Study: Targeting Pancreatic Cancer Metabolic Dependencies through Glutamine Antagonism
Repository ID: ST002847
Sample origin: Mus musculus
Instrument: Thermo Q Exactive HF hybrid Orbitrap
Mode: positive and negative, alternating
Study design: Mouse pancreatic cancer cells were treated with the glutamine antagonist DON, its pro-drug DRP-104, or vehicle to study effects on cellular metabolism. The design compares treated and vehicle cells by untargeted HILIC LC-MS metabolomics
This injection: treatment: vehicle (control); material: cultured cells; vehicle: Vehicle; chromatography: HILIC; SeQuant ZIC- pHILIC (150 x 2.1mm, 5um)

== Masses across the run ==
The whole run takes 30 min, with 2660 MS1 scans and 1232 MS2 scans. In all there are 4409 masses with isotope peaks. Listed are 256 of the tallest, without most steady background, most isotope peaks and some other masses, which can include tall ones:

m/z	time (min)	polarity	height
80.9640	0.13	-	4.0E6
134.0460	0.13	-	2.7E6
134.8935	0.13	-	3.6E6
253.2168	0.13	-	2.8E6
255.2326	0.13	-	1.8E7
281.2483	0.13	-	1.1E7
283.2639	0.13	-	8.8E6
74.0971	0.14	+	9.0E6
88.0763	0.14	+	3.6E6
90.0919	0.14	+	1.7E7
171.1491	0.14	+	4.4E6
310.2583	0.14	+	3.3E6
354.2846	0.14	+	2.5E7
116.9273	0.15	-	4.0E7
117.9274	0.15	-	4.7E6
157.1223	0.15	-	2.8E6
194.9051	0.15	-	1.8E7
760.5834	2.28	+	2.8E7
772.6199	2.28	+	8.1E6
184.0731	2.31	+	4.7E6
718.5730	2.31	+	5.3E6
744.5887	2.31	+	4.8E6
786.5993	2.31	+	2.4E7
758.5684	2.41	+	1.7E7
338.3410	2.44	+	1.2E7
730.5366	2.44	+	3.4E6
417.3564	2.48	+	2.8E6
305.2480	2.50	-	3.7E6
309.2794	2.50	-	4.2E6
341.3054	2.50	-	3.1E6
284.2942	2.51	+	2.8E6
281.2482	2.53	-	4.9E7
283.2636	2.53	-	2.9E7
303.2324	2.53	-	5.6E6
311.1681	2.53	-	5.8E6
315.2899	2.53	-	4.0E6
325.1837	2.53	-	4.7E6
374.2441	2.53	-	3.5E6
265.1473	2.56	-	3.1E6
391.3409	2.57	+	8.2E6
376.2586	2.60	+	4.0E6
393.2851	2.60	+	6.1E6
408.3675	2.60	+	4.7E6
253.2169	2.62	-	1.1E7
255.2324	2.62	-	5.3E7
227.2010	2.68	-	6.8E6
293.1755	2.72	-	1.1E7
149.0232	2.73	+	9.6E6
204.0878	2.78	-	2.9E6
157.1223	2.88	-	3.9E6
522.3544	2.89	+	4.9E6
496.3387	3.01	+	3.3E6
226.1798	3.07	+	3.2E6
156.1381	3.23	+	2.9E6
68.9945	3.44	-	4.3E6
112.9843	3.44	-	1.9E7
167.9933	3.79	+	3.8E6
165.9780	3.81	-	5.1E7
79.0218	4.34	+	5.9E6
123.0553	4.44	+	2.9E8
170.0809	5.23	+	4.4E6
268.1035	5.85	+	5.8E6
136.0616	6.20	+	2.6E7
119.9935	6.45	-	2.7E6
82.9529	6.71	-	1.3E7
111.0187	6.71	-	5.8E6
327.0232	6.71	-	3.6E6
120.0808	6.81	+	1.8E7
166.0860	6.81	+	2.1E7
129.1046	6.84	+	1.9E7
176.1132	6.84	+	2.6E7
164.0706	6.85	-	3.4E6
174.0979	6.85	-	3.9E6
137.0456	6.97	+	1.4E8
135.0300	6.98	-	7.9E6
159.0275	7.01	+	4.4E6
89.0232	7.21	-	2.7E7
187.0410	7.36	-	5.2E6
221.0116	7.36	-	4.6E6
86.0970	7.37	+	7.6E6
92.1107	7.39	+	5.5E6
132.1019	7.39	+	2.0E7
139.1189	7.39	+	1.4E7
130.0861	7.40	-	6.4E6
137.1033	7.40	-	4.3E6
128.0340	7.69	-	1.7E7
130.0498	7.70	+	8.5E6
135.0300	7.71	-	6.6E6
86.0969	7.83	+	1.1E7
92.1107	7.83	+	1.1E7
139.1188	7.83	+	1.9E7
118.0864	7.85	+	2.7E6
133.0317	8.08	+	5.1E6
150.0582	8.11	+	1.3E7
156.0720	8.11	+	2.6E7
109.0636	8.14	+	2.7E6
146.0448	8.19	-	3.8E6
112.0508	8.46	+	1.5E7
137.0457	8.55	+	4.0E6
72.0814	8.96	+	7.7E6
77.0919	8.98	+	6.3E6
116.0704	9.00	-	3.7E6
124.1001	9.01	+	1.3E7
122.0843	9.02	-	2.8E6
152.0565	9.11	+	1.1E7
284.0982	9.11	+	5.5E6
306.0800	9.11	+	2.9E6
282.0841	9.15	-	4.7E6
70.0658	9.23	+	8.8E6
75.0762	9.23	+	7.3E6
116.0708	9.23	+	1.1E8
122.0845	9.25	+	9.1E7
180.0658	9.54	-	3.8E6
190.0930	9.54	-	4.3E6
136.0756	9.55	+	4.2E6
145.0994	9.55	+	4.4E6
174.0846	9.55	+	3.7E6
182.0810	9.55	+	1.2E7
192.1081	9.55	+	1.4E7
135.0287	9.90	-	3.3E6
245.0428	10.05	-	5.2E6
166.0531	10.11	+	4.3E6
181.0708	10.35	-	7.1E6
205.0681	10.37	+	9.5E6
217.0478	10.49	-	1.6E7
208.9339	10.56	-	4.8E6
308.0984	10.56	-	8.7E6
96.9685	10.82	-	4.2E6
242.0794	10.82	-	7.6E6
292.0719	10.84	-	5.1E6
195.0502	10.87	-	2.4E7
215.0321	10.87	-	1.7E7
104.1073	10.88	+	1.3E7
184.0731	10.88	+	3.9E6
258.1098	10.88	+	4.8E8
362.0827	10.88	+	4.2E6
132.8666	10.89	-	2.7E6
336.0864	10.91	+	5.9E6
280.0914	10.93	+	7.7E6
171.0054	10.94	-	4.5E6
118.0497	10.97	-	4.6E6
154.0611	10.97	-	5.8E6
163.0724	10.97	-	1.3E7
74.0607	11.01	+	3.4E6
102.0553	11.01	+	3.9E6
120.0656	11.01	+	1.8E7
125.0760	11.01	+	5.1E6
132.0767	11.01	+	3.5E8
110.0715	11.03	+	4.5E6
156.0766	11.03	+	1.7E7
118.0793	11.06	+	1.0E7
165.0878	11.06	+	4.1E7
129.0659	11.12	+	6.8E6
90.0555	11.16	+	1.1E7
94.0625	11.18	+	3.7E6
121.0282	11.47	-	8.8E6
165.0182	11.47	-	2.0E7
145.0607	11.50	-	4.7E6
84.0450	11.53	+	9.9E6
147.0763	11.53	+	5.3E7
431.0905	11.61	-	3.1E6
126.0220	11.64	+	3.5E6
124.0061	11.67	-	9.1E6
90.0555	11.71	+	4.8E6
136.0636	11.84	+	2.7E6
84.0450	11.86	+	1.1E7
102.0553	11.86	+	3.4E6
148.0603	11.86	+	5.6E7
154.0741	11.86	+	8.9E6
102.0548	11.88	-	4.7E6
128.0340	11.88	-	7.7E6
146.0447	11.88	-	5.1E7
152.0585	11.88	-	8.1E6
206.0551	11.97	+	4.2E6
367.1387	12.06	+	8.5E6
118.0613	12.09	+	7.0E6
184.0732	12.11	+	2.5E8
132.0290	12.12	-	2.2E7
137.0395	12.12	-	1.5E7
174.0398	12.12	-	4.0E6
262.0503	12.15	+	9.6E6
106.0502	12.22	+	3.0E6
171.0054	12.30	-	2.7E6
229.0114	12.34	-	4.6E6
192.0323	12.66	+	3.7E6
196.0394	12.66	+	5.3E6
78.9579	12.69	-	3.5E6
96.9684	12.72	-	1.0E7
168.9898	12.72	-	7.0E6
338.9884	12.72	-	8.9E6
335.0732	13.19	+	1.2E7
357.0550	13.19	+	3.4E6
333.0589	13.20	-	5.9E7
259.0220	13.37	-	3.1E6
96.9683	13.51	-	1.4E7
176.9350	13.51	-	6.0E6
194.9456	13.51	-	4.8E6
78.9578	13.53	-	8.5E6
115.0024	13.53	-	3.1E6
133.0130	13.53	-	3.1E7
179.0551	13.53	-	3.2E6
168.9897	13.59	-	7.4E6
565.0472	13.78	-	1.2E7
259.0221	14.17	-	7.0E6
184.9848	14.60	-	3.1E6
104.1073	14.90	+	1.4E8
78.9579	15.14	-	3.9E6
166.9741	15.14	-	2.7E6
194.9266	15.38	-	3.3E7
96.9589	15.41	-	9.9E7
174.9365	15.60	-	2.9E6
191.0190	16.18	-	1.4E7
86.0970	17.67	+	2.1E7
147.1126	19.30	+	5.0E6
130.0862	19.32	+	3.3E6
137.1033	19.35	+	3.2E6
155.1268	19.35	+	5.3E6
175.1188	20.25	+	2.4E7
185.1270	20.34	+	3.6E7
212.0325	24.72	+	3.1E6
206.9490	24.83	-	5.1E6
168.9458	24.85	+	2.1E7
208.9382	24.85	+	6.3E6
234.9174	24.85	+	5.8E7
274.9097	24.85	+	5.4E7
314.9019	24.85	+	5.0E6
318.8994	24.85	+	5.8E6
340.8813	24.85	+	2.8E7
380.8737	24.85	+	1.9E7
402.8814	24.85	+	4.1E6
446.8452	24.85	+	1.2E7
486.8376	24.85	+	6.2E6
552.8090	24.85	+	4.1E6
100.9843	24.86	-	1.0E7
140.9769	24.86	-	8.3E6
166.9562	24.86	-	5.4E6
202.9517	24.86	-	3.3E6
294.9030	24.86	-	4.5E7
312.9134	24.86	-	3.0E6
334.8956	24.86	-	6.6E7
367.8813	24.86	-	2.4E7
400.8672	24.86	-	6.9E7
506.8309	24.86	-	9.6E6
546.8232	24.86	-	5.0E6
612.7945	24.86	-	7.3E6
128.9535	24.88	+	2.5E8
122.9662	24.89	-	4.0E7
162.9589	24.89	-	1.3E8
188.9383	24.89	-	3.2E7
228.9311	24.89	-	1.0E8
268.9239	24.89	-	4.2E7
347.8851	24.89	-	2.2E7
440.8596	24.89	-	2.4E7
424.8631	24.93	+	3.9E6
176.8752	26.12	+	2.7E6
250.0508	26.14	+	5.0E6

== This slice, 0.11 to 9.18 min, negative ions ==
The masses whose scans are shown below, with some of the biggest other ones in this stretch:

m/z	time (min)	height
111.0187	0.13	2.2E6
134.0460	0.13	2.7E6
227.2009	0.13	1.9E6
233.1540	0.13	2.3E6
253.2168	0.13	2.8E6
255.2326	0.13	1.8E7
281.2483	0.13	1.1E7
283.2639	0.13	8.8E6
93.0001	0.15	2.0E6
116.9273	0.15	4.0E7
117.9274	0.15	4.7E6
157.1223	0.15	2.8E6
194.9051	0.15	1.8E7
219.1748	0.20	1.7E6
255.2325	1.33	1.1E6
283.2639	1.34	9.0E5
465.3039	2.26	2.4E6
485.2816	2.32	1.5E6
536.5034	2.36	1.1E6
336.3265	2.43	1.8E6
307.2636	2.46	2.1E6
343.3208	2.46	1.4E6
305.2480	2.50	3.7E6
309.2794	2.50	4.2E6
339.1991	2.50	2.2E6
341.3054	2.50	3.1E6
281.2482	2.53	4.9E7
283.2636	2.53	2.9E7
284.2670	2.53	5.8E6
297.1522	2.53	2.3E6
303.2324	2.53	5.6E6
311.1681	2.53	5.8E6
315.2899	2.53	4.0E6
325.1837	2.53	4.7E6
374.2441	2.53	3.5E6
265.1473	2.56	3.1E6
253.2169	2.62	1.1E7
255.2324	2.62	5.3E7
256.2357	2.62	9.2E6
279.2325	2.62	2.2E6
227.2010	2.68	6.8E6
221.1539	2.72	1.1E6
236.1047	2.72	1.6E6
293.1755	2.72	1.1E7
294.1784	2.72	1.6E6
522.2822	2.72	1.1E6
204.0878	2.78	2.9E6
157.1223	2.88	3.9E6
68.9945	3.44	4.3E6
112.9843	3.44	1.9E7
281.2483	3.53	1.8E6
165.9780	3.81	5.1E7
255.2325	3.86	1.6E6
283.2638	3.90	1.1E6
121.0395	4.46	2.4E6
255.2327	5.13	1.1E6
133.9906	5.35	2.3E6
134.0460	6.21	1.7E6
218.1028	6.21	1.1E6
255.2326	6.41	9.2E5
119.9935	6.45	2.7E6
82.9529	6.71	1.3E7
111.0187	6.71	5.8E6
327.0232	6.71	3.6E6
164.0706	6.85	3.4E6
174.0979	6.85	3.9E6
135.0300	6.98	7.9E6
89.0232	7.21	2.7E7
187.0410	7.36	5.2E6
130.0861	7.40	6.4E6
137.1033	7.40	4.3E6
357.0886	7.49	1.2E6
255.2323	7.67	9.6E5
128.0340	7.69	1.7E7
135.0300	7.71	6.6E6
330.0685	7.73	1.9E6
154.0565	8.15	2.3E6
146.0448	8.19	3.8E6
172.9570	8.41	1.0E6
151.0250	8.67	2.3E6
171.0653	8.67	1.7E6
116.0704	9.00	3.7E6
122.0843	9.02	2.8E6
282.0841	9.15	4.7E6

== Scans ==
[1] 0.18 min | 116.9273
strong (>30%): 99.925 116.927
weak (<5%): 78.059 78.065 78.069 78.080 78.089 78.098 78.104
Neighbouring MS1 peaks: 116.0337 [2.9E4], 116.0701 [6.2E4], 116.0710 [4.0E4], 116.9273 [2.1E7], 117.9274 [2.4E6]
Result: Reads as inorganic or metal-containing ion. This scan alone may not settle the call.

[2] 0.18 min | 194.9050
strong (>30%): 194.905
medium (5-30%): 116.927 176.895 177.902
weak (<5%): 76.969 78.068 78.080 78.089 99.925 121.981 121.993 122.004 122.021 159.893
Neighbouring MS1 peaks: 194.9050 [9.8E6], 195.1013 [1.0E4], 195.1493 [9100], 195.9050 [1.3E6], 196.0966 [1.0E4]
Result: Reads as inorganic or metal-containing ion. This scan alone may not settle the call.

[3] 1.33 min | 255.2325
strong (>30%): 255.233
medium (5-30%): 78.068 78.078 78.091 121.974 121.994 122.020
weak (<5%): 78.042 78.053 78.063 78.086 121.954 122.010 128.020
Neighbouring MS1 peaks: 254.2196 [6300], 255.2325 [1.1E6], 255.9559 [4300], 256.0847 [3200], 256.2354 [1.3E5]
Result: Ion formula probably C16H31O2-.

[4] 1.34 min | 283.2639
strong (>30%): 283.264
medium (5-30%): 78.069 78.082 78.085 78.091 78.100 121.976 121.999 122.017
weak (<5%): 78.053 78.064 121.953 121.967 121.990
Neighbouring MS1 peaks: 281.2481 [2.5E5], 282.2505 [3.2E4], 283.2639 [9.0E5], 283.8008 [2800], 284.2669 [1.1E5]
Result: Ion formula probably C18H35O2-. This scan alone may not settle the call.

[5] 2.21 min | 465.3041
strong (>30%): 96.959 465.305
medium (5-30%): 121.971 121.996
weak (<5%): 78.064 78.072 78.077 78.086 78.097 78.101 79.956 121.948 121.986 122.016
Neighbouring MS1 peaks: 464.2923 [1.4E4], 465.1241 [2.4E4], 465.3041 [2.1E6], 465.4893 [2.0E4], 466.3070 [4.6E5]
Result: Ion formula probably C27H45O4S-.

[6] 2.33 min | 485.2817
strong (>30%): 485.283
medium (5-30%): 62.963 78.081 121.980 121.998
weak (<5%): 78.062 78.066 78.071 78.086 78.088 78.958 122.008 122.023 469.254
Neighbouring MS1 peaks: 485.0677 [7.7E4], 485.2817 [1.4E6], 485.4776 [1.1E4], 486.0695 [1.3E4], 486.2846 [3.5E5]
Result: Ion formula probably C29H42O4P-.

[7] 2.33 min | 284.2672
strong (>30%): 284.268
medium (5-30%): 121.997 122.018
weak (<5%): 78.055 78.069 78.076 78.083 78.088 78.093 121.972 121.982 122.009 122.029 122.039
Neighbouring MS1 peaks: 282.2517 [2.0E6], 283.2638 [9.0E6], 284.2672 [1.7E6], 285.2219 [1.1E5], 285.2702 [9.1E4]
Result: Ion formula probably C18H35O2-. What was isolated is the M+1 isotope of that ion.

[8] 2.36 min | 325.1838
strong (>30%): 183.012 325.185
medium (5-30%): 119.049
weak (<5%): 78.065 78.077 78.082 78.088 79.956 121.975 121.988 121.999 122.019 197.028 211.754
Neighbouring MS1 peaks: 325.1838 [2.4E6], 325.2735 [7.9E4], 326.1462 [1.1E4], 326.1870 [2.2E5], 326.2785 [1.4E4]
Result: Ion C18H29O3S-, likely [M-H]- of C18H30O3S; structure open.

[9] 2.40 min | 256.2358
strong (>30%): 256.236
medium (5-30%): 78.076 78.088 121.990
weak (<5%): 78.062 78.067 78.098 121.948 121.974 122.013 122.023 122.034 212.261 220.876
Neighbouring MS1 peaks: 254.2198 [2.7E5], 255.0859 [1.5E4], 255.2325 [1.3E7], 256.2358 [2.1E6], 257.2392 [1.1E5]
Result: Ion formula probably C16H31O2-. What was isolated is the M+1 isotope of that ion.

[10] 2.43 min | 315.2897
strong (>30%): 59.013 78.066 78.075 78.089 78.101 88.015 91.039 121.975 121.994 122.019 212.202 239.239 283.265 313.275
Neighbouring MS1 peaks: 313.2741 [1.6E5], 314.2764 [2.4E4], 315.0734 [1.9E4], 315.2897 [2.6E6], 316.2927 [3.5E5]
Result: The ion is C19H39O3-. Some main peaks are unassigned, so the spectrum may be mixed.

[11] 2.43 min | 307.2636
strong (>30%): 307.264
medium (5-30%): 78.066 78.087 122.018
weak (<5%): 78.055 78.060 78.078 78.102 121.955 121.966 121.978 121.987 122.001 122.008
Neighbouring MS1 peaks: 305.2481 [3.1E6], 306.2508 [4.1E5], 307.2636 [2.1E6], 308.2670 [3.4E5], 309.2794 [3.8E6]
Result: Ion formula probably C20H35O2-.

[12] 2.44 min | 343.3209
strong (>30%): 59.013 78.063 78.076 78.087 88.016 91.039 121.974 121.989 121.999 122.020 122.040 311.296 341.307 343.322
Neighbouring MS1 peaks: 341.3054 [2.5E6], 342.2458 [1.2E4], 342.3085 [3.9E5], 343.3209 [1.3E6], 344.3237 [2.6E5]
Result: Ion formula probably C21H43O3-. This scan alone may not settle the call. Some main peaks are unassigned, so the spectrum may be mixed.

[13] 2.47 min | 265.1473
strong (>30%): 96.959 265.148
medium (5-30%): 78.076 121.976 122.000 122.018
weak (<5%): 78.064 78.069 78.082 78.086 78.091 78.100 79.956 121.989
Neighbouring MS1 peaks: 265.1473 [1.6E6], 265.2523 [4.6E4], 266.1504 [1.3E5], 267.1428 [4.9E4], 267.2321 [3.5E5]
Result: Ion C12H25O4S-, likely [M-H]- of C12H26O4S; structure open.

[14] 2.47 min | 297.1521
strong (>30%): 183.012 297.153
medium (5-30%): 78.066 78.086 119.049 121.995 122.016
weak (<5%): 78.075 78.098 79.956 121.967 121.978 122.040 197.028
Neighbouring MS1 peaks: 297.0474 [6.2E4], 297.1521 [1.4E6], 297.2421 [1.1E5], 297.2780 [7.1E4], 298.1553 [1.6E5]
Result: Ion C16H25O3S-, likely [M-H]- of C16H26O3S; structure open.

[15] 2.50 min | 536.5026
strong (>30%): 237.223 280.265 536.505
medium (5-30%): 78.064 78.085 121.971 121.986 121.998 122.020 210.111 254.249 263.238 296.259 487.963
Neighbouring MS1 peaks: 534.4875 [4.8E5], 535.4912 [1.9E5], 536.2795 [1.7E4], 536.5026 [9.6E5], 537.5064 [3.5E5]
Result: The ion is C34H66NO3-. This scan alone may not settle the call.

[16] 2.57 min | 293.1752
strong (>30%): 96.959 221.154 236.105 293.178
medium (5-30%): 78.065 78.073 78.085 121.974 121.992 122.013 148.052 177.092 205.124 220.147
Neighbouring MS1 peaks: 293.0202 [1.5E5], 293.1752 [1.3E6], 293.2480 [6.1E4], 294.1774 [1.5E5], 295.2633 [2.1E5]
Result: The ion is C17H25O4-.

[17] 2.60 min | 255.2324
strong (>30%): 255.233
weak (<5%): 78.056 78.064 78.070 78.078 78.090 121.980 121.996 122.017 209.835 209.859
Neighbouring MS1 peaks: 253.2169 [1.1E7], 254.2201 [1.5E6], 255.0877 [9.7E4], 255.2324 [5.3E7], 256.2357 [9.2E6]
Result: Ion formula probably C16H31O2-. This scan alone may not settle the call.

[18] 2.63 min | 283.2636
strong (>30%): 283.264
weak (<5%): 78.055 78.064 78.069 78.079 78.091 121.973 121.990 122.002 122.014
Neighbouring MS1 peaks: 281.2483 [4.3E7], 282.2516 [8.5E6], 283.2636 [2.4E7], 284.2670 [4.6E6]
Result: The ion is C18H35O2-.

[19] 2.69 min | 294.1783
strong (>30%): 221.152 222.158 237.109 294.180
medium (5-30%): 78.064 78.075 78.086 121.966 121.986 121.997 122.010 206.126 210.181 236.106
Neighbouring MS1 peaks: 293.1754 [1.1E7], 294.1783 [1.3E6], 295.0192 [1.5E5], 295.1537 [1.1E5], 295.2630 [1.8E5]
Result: Ion formula probably C17H25O4-. What was isolated is the M+1 isotope of that ion.

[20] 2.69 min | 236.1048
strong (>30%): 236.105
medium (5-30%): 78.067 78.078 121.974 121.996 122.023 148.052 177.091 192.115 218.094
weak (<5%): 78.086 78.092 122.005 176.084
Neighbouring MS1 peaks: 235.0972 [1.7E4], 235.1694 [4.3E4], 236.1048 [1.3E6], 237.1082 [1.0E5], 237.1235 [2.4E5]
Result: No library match. Formula: undetermined. Losses from the precursor: C2H4O2 to 176.084.

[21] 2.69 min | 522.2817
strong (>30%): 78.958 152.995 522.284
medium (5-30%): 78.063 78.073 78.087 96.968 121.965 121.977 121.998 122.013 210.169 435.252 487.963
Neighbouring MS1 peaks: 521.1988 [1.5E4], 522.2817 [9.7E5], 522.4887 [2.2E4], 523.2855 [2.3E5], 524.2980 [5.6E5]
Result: The ion is C24H45NO9P-. This scan alone may not settle the call.

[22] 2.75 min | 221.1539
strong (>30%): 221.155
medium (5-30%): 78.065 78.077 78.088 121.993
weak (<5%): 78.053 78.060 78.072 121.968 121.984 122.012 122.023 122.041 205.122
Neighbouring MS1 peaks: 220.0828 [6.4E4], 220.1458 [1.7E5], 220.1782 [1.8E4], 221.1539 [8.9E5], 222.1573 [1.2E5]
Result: The ion is C14H21O2-. Possibly formed in the source.

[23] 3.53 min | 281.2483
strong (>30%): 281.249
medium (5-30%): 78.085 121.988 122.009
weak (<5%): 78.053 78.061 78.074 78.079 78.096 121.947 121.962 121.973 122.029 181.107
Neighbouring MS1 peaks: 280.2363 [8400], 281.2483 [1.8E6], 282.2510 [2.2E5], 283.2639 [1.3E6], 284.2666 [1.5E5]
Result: Ion formula probably C18H33O2-.

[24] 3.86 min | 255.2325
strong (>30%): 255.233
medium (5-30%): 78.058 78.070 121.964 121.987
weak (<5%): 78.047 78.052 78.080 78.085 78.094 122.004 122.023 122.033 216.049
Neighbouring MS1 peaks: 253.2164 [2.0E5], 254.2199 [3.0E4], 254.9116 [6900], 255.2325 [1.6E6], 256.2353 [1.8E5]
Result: Ion formula probably C16H31O2-.

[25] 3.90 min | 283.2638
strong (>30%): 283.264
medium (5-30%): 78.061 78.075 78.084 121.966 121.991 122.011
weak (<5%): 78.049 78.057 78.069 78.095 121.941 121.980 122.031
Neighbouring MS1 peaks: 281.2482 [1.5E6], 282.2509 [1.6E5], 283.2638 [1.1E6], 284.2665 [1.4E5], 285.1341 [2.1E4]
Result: Ion formula probably C18H35O2-.

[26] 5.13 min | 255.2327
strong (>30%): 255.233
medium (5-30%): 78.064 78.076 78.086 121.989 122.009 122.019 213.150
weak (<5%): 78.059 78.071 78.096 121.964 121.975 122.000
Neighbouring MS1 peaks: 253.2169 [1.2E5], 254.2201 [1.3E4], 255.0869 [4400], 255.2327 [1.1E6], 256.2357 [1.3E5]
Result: Ion formula probably C16H31O2-. This scan alone may not settle the call.

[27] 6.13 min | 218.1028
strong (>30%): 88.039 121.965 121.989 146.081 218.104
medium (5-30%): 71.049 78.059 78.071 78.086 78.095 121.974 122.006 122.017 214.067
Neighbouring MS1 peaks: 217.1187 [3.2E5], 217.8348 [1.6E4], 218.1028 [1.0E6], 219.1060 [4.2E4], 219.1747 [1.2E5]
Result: The ion is C9H16NO5-. This scan alone may not settle the call. Some main peaks are unassigned, so the spectrum may be mixed.

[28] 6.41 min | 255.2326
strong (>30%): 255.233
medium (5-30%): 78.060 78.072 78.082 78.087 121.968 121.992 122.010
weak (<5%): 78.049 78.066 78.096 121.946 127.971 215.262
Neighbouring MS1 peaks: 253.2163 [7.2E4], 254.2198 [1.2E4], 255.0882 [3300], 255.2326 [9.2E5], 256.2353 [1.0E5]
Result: Ion formula probably C16H31O2-.

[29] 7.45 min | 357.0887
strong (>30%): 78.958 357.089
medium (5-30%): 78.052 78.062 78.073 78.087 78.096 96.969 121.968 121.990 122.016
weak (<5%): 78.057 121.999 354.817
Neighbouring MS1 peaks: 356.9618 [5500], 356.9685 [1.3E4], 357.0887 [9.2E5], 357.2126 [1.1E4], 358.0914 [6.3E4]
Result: Ion formula probably C11H22N2O7PS-.

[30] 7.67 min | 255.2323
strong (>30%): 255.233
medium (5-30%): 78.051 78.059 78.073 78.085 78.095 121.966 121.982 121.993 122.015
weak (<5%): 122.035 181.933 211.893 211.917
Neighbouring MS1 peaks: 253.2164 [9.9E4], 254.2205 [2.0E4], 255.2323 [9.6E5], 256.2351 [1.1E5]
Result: Ion formula probably C16H31O2-. This scan alone may not settle the call.

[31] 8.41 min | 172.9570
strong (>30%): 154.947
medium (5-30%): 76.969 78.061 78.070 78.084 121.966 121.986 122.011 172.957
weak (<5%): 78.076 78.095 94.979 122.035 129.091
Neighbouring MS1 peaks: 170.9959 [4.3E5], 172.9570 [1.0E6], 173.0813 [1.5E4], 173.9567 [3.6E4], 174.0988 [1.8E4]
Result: Reads as inorganic or metal-containing ion.

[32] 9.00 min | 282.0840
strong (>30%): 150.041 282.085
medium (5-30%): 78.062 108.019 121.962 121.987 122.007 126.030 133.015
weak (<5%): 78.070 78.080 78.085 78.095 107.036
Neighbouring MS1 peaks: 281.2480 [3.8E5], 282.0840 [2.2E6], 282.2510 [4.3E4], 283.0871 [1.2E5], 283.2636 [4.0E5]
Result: Ion C10H12N5O5-, likely [M-H]- of C10H13N5O5; structure open. This scan alone may not settle the call.
Ranked candidates for C10H13N5O5 [M-H]-: Guanosine, Nc1nc2c(ncn2C2OC(CO)C(O)C2O)c(=O)[nH]1, p=0.25; Nc1nc2c(cnn2C2OC(CO)C(O)C2O)c(=O)[nH]1, p=0.07; Crotonoside, Nc1nc(O)nc2c1ncn2C1OC(CO)C(O)C1O, p=0.07; Nc1nc2c(ncn2CC2OC(O)C(O)C2O)c(=O)[nH]1, p=0.05; Nc1nc2nn(C3OC(CO)C(O)C3O)cc2c(=O)[nH]1, p=0.05; something else, p=0.51
Fragment ions: 133.015 C4H5O5-; 150.041 C4H8NO5-; 282.085 C10H12N5O5- precursor

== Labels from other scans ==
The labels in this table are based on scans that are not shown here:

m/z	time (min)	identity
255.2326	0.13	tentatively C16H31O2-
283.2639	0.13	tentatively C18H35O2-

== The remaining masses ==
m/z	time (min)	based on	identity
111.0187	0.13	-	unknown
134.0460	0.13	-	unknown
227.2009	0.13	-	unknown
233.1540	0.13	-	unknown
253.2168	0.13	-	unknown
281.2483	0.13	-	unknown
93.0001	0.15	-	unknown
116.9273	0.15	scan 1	probably an inorganic or metal-containing ion
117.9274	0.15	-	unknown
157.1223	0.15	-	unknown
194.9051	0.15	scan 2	probably an inorganic or metal-containing ion
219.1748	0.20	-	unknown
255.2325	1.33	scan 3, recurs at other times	tentatively C16H31O2- (perhaps background, or a peak's tail)
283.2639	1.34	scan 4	tentatively C18H35O2-
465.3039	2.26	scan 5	tentatively C27H45O4S-
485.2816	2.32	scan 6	tentatively C29H42O4P-
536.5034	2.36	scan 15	probably C34H66NO3-
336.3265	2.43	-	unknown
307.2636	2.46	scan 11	tentatively C20H35O2-
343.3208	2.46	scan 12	tentatively C21H43O3- (the spectrum may be mixed)
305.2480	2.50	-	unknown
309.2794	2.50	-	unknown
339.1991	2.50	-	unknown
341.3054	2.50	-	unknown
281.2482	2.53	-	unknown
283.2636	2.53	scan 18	probably C18H35O2-
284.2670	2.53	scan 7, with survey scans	probably an isotope peak of 283.2636
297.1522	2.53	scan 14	probably C16H26O3S [M-H]-
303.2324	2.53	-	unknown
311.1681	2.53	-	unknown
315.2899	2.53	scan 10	probably C19H39O3- (the spectrum may be mixed)
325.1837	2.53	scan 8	probably C18H30O3S [M-H]-
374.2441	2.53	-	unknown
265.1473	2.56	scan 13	probably C12H26O4S [M-H]-
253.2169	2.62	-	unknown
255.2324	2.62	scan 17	tentatively C16H31O2-
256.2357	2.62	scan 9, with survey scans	probably an isotope peak of 255.2324
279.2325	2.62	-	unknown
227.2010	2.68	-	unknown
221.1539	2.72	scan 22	probably C14H21O2-
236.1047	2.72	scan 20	unknown
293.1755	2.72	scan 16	probably C17H25O4-
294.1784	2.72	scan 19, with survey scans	probably an isotope peak of 293.1755
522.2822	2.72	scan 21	probably C24H45NO9P-
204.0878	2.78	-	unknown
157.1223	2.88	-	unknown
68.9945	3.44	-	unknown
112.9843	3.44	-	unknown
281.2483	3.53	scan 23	tentatively C18H33O2-
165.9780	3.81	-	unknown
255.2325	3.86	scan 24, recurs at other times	tentatively C16H31O2- (perhaps background, or a peak's tail)
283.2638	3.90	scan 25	tentatively C18H35O2-
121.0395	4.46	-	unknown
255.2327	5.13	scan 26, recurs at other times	tentatively C16H31O2- (perhaps background, or a peak's tail)
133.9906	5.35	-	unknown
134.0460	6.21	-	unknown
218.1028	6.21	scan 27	probably C9H16NO5- (the spectrum may be mixed)
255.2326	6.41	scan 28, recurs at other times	tentatively C16H31O2- (perhaps background, or a peak's tail)
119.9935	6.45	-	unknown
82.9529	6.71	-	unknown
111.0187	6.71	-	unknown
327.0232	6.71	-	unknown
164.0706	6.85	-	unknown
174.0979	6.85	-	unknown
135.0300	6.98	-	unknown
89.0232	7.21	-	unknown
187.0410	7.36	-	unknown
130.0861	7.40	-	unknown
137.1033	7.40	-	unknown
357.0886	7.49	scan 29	tentatively C11H22N2O7PS-
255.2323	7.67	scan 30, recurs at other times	tentatively C16H31O2- (perhaps background, or a peak's tail)
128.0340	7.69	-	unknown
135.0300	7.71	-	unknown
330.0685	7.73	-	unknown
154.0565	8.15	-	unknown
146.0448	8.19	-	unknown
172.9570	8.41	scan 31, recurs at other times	probably an inorganic or metal-containing ion (perhaps background, or a peak's tail)
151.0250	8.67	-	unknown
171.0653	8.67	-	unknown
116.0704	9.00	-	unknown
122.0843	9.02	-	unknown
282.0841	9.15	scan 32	probably C10H13N5O5 [M-H]-